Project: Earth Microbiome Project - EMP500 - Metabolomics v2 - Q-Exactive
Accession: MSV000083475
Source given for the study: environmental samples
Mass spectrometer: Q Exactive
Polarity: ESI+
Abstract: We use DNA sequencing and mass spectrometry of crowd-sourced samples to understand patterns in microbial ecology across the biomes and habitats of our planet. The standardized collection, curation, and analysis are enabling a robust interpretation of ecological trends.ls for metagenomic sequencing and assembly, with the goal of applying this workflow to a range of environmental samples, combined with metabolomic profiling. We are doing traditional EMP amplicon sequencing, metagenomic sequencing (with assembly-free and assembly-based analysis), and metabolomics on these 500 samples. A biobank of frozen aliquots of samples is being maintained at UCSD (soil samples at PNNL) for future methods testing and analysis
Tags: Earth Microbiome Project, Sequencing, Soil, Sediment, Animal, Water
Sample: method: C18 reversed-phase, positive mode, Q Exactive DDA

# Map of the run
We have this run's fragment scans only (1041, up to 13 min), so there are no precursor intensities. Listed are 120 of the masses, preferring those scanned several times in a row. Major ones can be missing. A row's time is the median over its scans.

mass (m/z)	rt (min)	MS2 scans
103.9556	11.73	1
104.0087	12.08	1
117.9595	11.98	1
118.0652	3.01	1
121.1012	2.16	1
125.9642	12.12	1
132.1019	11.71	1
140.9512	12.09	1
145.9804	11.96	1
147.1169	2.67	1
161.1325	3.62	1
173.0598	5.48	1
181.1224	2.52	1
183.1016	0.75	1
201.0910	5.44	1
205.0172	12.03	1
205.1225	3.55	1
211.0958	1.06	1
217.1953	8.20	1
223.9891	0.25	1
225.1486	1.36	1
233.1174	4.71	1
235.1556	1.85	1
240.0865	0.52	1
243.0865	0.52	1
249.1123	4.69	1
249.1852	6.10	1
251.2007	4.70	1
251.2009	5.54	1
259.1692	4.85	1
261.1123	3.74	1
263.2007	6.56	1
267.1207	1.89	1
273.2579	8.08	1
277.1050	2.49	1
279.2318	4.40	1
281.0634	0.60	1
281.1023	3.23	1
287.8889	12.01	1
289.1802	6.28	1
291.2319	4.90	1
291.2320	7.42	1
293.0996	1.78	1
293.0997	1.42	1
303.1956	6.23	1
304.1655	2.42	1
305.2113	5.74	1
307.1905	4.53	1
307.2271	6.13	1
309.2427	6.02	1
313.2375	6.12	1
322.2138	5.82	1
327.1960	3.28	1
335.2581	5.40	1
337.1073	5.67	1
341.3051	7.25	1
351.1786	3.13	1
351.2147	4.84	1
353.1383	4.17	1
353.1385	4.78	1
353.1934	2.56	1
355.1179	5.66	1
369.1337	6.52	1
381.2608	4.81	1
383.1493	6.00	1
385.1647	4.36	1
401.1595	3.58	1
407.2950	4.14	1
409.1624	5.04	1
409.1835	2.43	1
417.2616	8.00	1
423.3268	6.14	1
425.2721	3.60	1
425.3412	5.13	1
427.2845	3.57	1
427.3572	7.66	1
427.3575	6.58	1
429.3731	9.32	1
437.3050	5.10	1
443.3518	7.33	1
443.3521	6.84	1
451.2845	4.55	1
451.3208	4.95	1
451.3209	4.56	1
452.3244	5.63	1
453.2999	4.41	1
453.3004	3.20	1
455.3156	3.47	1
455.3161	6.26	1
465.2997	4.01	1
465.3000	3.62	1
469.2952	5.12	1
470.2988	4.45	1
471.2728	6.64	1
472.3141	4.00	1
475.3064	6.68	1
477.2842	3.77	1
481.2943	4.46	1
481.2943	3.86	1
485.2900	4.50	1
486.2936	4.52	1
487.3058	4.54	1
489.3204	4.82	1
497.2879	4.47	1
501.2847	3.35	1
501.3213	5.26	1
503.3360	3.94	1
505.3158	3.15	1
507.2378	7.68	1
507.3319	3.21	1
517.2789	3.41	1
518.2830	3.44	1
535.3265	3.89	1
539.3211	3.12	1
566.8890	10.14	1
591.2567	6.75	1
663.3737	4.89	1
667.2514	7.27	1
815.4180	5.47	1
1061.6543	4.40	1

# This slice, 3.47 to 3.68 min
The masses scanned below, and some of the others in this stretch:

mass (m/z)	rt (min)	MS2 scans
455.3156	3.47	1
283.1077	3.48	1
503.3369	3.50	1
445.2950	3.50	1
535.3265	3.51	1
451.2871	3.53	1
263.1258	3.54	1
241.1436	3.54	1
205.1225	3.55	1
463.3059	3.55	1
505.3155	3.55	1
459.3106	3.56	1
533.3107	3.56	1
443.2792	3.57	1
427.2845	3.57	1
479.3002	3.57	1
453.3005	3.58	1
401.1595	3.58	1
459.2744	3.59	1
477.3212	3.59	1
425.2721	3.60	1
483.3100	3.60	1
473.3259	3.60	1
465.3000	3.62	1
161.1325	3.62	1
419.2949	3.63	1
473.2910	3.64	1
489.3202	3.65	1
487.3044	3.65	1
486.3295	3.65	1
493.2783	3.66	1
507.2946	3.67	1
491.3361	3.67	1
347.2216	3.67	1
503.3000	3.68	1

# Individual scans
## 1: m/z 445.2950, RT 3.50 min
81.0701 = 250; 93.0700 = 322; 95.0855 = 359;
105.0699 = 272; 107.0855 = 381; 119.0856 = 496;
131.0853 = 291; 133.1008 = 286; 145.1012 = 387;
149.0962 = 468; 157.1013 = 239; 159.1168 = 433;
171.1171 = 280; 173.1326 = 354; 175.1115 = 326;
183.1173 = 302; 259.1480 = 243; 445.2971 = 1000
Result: Ion formula C27H41O5+; adduct and structure open. (p = 1.00).
Peak formulas, by exact mass: 81.0701 = C6H9+; 93.0700 = C7H9+; 95.0855 = C7H11+; 105.0699 = C8H9+; 107.0855 = C8H11+; 119.0856 = C9H11+; 149.0962 = C10H13O+; 175.1115 = C12H15O+; 183.1173 = C14H15+; 445.2971 = C27H41O5+ (precursor)

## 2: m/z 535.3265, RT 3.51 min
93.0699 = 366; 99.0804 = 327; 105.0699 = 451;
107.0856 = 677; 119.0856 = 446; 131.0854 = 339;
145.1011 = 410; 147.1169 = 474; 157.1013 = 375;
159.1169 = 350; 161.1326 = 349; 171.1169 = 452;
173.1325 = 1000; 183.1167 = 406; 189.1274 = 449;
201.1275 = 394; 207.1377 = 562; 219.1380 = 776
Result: Ion formula C30H47O8+; adduct and structure open. (p = 1.00).
Peak formulas, by exact mass: 93.0699 = C7H9+; 99.0804 = C6H11O+; 105.0699 = C8H9+; 107.0856 = C8H11+; 119.0856 = C9H11+; 183.1167 = C14H15+; 189.1274 = C13H17O+; 201.1275 = C14H17O+; 207.1377 = C13H19O2+; 219.1380 = C14H19O2+

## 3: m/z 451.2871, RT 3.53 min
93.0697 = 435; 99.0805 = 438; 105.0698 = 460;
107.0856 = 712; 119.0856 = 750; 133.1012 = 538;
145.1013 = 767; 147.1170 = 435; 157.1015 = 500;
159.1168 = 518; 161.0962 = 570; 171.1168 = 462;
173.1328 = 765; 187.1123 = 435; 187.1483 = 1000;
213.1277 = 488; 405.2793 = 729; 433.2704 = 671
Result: Tentative formulas, best first: C26H43O4S+ 0.15. Small ions: 119.0856 C9H11+, 107.0856 C8H11+, 105.0698 C8H9+, 99.0805 C6H11O+, 93.0697 C7H9+.

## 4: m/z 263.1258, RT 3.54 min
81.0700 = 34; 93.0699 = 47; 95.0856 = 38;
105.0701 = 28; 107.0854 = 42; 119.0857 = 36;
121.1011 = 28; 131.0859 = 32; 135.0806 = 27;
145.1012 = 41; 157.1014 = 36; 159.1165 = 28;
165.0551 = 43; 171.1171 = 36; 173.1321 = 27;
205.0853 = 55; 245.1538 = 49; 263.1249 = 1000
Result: Ion formula C13H20NaO4+; adduct and structure open. This ion alone may not settle the call. (p = 0.97).
Peak formulas, by exact mass: 81.0700 = C6H9+ (loss of C7H11NaO4); 93.0699 = C7H9+ (loss of C6H11NaO4); 95.0856 = C7H11+ (loss of C6H9NaO4); 105.0701 = C8H9+ (loss of C5H11NaO4); 107.0854 = C8H11+ (loss of C5H9NaO4); 119.0857 = C9H11+ (loss of C4H9NaO4); 135.0806 = C9H11O+ (loss of C4H9NaO3); 165.0551 = C9H9O3+; 263.1249 = C13H20NaO4+ (precursor)

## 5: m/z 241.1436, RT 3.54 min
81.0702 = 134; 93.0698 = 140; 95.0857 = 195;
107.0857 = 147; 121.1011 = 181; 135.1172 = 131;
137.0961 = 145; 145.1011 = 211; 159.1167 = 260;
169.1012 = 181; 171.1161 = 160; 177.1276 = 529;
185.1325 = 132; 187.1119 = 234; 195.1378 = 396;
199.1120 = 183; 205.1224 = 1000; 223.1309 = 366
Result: Ion formula C13H21O4+; adduct and structure open. (p = 1.00).
Peak formulas, by exact mass: 81.0702 = C6H9+ (loss of C7H12O4); 93.0698 = C7H9+ (loss of C6H12O4); 95.0857 = C7H11+ (loss of C6H10O4); 107.0857 = C8H11+ (loss of C5H10O4); 137.0961 = C9H13O+ (loss of C4H8O3); 169.1012 = C13H13+; 177.1276 = C12H17O+ (loss of CH2O2 + H2O); 187.1119 = C13H15O+ (loss of 3 H2O); 195.1378 = C12H19O2+ (loss of CH2O2); 205.1224 = C13H17O2+ (loss of 2 H2O)

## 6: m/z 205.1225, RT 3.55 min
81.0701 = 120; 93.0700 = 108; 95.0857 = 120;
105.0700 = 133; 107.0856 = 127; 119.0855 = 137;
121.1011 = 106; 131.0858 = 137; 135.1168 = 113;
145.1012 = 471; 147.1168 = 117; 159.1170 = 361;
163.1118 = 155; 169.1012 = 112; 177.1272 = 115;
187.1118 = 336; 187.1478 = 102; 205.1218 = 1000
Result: Ion formula C13H17O2+; adduct and structure open. (p = 1.00).
Peak formulas, by exact mass: 81.0701 = C6H9+ (loss of C7H8O2); 93.0700 = C7H9+ (loss of C6H8O2); 95.0857 = C7H11+ (loss of C6H6O2); 105.0700 = C8H9+ (loss of C5H8O2); 107.0856 = C8H11+ (loss of C5H6O2); 119.0855 = C9H11+ (loss of C4H6O2); 163.1118 = C11H15O+ (loss of C2H2O); 169.1012 = C13H13+ (loss of 2 H2O); 177.1272 = C12H17O+ (loss of CO); 187.1118 = C13H15O+ (loss of H2O); 205.1218 = C13H17O2+ (precursor)

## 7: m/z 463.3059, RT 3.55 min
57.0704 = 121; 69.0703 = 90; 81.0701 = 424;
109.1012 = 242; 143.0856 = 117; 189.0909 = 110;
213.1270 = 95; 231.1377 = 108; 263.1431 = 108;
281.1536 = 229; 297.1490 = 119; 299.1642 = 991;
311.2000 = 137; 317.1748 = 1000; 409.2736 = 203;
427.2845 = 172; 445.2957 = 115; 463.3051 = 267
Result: Ion formula C27H43O6+; adduct and structure open. (p = 0.91).
Peak formulas, by exact mass: 57.0704 = C4H9+; 69.0703 = C5H9+; 81.0701 = C6H9+; 109.1012 = C8H13+; 143.0856 = C11H11+; 189.0909 = C12H13O2+; 213.1270 = C15H17O+; 231.1377 = C15H19O2+; 317.1748 = C19H25O4+ (loss of C8H18O2); 409.2736 = C27H37O3+ (loss of 3 H2O); 427.2845 = C27H39O4+ (loss of 2 H2O); 445.2957 = C27H41O5+ (loss of H2O); 463.3051 = C27H43O6+ (precursor)

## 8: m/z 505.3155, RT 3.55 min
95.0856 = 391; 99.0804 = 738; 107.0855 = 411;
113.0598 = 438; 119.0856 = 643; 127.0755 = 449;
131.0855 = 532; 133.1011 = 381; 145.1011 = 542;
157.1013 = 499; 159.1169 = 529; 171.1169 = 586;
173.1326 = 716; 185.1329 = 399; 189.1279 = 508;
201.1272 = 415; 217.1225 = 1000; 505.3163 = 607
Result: Ion formula C29H45O7+; adduct and structure open. (p = 0.90).
Peak formulas, by exact mass: 95.0856 = C7H11+; 99.0804 = C6H11O+; 107.0855 = C8H11+; 113.0598 = C6H9O2+; 119.0856 = C9H11+; 127.0755 = C7H11O2+; 185.1329 = C14H17+; 189.1279 = C13H17O+; 201.1272 = C14H17O+; 217.1225 = C14H17O2+; 505.3163 = C29H45O7+ (precursor)

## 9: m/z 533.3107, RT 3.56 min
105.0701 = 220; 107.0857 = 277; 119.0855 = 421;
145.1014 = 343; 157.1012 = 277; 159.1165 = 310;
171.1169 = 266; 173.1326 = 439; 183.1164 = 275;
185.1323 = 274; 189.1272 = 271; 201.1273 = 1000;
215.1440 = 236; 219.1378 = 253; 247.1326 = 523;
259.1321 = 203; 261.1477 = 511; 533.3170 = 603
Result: Small ions: 119.0855 C9H11+, 107.0857 C8H11+, 105.0701 C8H9+.

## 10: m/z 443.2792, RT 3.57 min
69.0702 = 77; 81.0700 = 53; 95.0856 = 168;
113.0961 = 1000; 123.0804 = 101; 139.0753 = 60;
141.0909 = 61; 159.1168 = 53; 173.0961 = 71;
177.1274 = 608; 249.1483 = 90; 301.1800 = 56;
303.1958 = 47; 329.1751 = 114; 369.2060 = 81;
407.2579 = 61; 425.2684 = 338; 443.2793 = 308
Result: Ion formula C27H39O5+; adduct and structure open. (p = 0.97).
Peak formulas, by exact mass: 69.0702 = C5H9+; 81.0700 = C6H9+; 95.0856 = C7H11+; 113.0961 = C7H13O+; 123.0804 = C8H11O+; 139.0753 = C8H11O2+; 141.0909 = C8H13O2+; 173.0961 = C12H13O+; 177.1274 = C12H17O+; 249.1483 = C15H21O3+ (loss of C12H18O2); 301.1800 = C19H25O3+ (loss of C8H14O2); 303.1958 = C19H27O3+ (loss of C8H12O2); 329.1751 = C20H25O4+ (loss of C7H14O); 369.2060 = C23H29O4+ (loss of C4H10O); 407.2579 = C27H35O3+ (loss of 2 H2O); 425.2684 = C27H37O4+ (loss of H2O); 443.2793 = C27H39O5+ (precursor)

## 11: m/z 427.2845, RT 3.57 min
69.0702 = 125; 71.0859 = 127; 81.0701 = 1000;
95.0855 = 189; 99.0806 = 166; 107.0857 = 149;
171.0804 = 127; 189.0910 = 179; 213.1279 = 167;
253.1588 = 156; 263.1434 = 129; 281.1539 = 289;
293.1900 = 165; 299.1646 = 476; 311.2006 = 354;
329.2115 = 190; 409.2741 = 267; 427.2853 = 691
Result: Ion formula C27H39O4+; adduct and structure open. (p = 1.00).
Peak formulas, by exact mass: 69.0702 = C5H9+; 71.0859 = C5H11+; 81.0701 = C6H9+; 95.0855 = C7H11+; 99.0806 = C6H11O+; 107.0857 = C8H11+; 171.0804 = C12H11O+; 189.0910 = C12H13O2+; 213.1279 = C15H17O+; 253.1588 = C18H21O+ (loss of C9H18O3); 281.1539 = C19H21O2+ (loss of C8H18O2); 293.1900 = C21H25O+ (loss of C6H14O3); 299.1646 = C19H23O3+ (loss of C8H16O); 311.2006 = C21H27O2+ (loss of C6H12O2); 329.2115 = C21H29O3+ (loss of C6H10O); 409.2741 = C27H37O3+ (loss of H2O); 427.2853 = C27H39O4+ (precursor)

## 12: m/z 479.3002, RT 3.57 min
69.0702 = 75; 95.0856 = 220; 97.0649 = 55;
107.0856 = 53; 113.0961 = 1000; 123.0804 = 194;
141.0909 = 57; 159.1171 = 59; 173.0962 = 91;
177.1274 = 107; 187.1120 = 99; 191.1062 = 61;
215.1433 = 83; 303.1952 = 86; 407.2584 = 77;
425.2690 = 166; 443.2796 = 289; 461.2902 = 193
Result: Ion formula C27H43O7+; adduct and structure open. (p = 0.99).
Peak formulas, by exact mass: 69.0702 = C5H9+; 95.0856 = C7H11+; 97.0649 = C6H9O+; 107.0856 = C8H11+; 113.0961 = C7H13O+; 123.0804 = C8H11O+; 141.0909 = C8H13O2+; 173.0962 = C12H13O+; 177.1274 = C12H17O+; 187.1120 = C13H15O+; 191.1062 = C12H15O2+; 215.1433 = C15H19O+; 303.1952 = C19H27O3+ (loss of C8H16O4); 407.2584 = C27H35O3+; 425.2690 = C27H37O4+ (loss of 3 H2O); 443.2796 = C27H39O5+ (loss of 2 H2O); 461.2902 = C27H41O6+ (loss of H2O)

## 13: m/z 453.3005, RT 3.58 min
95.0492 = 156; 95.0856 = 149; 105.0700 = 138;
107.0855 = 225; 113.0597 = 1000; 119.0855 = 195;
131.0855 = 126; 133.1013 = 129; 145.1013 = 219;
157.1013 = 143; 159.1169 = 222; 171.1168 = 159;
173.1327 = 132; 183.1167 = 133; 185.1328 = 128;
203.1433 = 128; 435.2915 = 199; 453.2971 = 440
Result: Ion formula C29H41O4+; adduct and structure open. (p = 0.98).
Peak formulas, by exact mass: 95.0492 = C6H7O+; 95.0856 = C7H11+; 105.0700 = C8H9+; 107.0855 = C8H11+; 113.0597 = C6H9O2+; 119.0855 = C9H11+; 183.1167 = C14H15+; 185.1328 = C14H17+; 203.1433 = C14H19O+; 453.2971 = C29H41O4+ (precursor)

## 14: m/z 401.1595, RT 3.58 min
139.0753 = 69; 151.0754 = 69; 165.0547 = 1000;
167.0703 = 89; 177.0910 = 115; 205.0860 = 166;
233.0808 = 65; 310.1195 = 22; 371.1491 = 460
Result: Ion formula C22H25O7+; adduct and structure open. (p = 1.00).
Peak formulas, by exact mass: 139.0753 = C8H11O2+; 151.0754 = C9H11O2+; 165.0547 = C9H9O3+; 167.0703 = C9H11O3+; 177.0910 = C11H13O2+; 205.0860 = C12H13O3+ (loss of C10H12O4); 233.0808 = C13H13O4+ (loss of C9H12O3); 371.1491 = C21H23O6+ (loss of CH2O)

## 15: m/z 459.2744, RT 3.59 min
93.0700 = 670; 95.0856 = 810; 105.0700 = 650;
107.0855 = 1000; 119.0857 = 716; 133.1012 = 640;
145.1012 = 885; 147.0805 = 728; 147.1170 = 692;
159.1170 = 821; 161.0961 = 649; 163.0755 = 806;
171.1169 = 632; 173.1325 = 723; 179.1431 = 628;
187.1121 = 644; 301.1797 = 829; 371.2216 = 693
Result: Ion C27H39O6+, likely [M+H]+ of C27H38O6; structure open. (p = 0.70).
Peak formulas, by exact mass: 93.0700 = C7H9+; 95.0856 = C7H11+; 105.0700 = C8H9+; 107.0855 = C8H11+; 119.0857 = C9H11+; 147.0805 = C10H11O+; 161.0961 = C11H13O+; 163.0755 = C10H11O2+; 179.1431 = C12H19O+; 187.1121 = C13H15O+; 301.1797 = C19H25O3+ (loss of C8H14O3); 371.2216 = C23H31O4+ (loss of C4H8O2)

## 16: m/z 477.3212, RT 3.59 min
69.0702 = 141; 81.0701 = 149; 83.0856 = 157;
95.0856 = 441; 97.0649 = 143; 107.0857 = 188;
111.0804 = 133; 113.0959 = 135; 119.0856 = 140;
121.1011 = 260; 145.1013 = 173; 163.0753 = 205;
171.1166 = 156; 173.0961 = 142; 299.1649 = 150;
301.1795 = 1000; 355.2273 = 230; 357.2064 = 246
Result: Tentatively C=C(CC(O)C(C)(O)C1CCC2(O)C3=CC(=O)C4CC(O)C(O)CC4(C)C3CCC12C)C(C)C (C28H44O6, [M+H]+). (p = 0.55).
Ranked candidates: C=C(CC(O)C(C)(O)C1CCC2(O)C3=CC(=O)C4CC(O)C(O)CC4(C)C3CCC12C)C(C)C as [M+H]+, p=0.55; CC(C)C(C)C1OC1C(C)(O)C1CCC2(O)C3=CC(=O)C4CC(O)C(O)CC4(C)C3CCC12C as [M+H]+, p=0.22; Panuosterone, CC(C)C(C)(O)CC(O)C(C)(O)C1CCC2(O)C3=CC(=O)C4CC(O)C(O)CC4(C)C3CCC12C as [M+H-H2O]+, p=0.07; none of these, p=0.16
Peak formulas, by exact mass: 69.0702 = C5H9+; 81.0701 = C6H9+; 83.0856 = C6H11+; 95.0856 = C7H11+; 97.0649 = C6H9O+; 107.0857 = C8H11+; 111.0804 = C7H11O+; 113.0959 = C7H13O+; 119.0856 = C9H11+; 163.0753 = C10H11O2+; 173.0961 = C12H13O+; 301.1795 = C19H25O3+ (loss of C9H20O3)

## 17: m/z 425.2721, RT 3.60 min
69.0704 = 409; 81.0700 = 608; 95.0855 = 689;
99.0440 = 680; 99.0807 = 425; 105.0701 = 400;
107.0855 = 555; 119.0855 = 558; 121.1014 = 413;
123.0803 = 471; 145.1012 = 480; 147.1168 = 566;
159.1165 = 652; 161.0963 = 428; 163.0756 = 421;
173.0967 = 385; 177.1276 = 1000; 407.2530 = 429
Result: Tentative formulas, best first: C24H41O4S+ 0.43. Small ions: 123.0803 C8H11O+, 119.0855 C9H11+, 107.0855 C8H11+, 105.0701 C8H9+, 99.0807 C6H11O+, 99.0440 C5H7O2+, 95.0855 C7H11+, 81.0700 C6H9+, 69.0704 C5H9+.

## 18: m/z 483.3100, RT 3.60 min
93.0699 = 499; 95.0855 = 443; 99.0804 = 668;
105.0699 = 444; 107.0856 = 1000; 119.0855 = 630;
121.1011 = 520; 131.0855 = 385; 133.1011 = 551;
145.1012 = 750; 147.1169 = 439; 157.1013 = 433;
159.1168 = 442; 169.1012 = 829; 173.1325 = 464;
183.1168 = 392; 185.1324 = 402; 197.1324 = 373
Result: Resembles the [M+H-H2O]+ spectrum of Alisol F 24-acetate (CC(=O)OC(C1CC(C)C2=C3CC(O)C4C5(C)CCC(=O)C(C)(C)C5CCC4(C)C3(C)CC2O1)C(C)(C)O, m/z 513.3575); the precursor differs by -C2H6. That gives C30H43O5+. The link is tentative.
Peak formulas, by exact mass: 93.0699 = C7H9+; 95.0855 = C7H11+; 105.0699 = C8H9+; 107.0856 = C8H11+; 119.0855 = C9H11+; 169.1012 = C13H13+; 183.1168 = C14H15+; 185.1324 = C14H17+; 197.1324 = C15H17+

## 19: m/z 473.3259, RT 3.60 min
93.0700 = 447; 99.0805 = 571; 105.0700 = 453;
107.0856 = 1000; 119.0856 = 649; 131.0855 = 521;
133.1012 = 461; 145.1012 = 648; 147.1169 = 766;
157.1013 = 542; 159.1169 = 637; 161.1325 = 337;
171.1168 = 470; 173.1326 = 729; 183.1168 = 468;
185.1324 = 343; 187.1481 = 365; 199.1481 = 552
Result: Ion formula C29H45O5+; adduct and structure open. (p = 0.98).
Peak formulas, by exact mass: 93.0700 = C7H9+; 99.0805 = C6H11O+; 105.0700 = C8H9+; 107.0856 = C8H11+; 119.0856 = C9H11+; 183.1168 = C14H15+; 185.1324 = C14H17+; 187.1481 = C14H19+; 199.1481 = C15H19+

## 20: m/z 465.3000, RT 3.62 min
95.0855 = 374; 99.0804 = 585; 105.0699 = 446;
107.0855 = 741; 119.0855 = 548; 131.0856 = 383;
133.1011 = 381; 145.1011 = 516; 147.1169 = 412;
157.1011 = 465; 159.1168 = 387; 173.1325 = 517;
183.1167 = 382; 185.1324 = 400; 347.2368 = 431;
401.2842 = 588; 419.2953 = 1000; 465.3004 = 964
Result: Ion formula C30H41O4+; adduct and structure open. (p = 0.98).
Peak formulas, by exact mass: 95.0855 = C7H11+; 99.0804 = C6H11O+; 105.0699 = C8H9+; 107.0855 = C8H11+; 119.0855 = C9H11+; 183.1167 = C14H15+; 185.1324 = C14H17+; 347.2368 = C25H31O+ (loss of C5H10O3); 401.2842 = C29H37O+ (loss of CH2O2 + H2O); 419.2953 = C29H39O2+ (loss of CH2O2); 465.3004 = C30H41O4+ (precursor)

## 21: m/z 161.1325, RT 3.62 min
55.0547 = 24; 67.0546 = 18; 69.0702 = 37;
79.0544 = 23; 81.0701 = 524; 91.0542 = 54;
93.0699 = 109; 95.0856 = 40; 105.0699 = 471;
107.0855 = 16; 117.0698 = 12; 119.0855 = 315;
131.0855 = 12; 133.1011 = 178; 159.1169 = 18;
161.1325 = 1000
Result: Ion formula C12H17+; adduct and structure open. (p = 0.99).
Peak formulas, by exact mass: 55.0547 = C4H7+ (loss of C8H10); 69.0702 = C5H9+ (loss of C7H8); 79.0544 = C6H7+ (loss of C6H10); 81.0701 = C6H9+ (loss of C6H8); 91.0542 = C7H7+ (loss of C5H10); 93.0699 = C7H9+ (loss of C5H8); 95.0856 = C7H11+ (loss of C5H6); 105.0699 = C8H9+ (loss of C4H8); 119.0855 = C9H11+ (loss of C3H6)

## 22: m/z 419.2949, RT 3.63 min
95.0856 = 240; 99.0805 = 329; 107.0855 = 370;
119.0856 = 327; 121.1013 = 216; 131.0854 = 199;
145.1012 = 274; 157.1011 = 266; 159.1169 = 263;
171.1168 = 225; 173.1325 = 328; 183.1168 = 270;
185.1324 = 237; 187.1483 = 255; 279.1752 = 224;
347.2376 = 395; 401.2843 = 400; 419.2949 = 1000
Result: Best ion formula, uncertain: C29H39O2+. (p = 0.87).
Peak formulas, by exact mass: 95.0856 = C7H11+; 99.0805 = C6H11O+; 107.0855 = C8H11+; 119.0856 = C9H11+; 183.1168 = C14H15+; 185.1324 = C14H17+; 187.1483 = C14H19+; 279.1752 = C20H23O+ (loss of C9H16O); 347.2376 = C25H31O+ (loss of C4H8O); 401.2843 = C29H37O+ (loss of H2O); 419.2949 = C29H39O2+ (precursor)

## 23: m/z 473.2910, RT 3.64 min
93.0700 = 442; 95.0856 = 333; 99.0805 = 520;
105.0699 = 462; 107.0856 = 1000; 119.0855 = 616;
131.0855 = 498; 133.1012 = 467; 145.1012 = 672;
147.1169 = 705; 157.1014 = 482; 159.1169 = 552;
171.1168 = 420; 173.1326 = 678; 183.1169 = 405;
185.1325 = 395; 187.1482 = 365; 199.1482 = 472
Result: Tentative formulas, best first: C28H41O6+ 0.49. Small ions: 119.0855 C9H11+, 107.0856 C8H11+, 105.0699 C8H9+, 99.0805 C6H11O+, 95.0856 C7H11+, 93.0700 C7H9+.

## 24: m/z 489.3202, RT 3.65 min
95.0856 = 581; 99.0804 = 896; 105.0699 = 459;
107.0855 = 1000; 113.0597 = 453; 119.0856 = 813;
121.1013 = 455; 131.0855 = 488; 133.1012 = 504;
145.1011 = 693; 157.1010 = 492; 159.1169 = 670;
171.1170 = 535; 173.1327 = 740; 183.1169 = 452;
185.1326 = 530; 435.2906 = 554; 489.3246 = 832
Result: Tentative formulas, best first: C29H45O6+ 0.29. Small ions: 119.0856 C9H11+, 113.0597 C6H9O2+, 107.0855 C8H11+, 105.0699 C8H9+, 99.0804 C6H11O+, 95.0856 C7H11+.

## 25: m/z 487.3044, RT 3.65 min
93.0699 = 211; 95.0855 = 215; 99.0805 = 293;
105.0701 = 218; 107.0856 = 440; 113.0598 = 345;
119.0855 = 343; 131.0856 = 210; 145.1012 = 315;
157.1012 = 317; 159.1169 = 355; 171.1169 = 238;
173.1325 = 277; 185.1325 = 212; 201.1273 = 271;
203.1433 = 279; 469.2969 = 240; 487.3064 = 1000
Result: Best ion formula, uncertain: C29H43O6+. (p = 0.53).
Peak formulas, by exact mass: 93.0699 = C7H9+; 95.0855 = C7H11+; 99.0805 = C6H11O+; 105.0701 = C8H9+; 107.0856 = C8H11+; 113.0598 = C6H9O2+; 119.0855 = C9H11+; 185.1325 = C14H17+; 201.1273 = C14H17O+; 203.1433 = C14H19O+; 487.3064 = C29H43O6+ (precursor)

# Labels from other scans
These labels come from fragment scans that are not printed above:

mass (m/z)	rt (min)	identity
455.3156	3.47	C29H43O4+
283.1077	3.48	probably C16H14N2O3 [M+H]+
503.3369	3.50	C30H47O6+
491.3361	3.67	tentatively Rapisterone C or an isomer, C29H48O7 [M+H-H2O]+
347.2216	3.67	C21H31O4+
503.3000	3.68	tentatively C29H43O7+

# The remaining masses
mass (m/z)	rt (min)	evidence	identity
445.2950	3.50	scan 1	C27H41O5+
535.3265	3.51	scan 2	C30H47O8+
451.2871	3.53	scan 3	no label
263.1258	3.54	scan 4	probably C13H20NaO4+
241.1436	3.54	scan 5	C13H21O4+
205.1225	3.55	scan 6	C13H17O2+
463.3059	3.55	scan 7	C27H43O6+
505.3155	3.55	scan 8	C29H45O7+
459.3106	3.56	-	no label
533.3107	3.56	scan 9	no label
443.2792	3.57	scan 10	C27H39O5+
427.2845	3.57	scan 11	C27H39O4+
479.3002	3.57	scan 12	C27H43O7+
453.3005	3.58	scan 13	C29H41O4+
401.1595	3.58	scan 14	C22H25O7+
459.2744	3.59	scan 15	probably C27H38O6 [M+H]+
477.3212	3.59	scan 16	tentatively C=C(CC(O)C(C)(O)C1CCC2(O)C3=CC(=O)C4CC(O)C(O)CC4(C)C3CCC12C)C(C)C, C28H44O6 [M+H]+
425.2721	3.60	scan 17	no label
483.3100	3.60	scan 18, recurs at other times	C30H43O5+ (perhaps background, or a peak's tail)
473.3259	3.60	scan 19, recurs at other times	C29H45O5+ (perhaps background, or a peak's tail)
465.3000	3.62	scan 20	C30H41O4+
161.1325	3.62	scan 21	C12H17+
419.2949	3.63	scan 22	tentatively C29H39O2+
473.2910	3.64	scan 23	no label
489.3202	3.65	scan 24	no label
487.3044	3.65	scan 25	tentatively C29H43O6+
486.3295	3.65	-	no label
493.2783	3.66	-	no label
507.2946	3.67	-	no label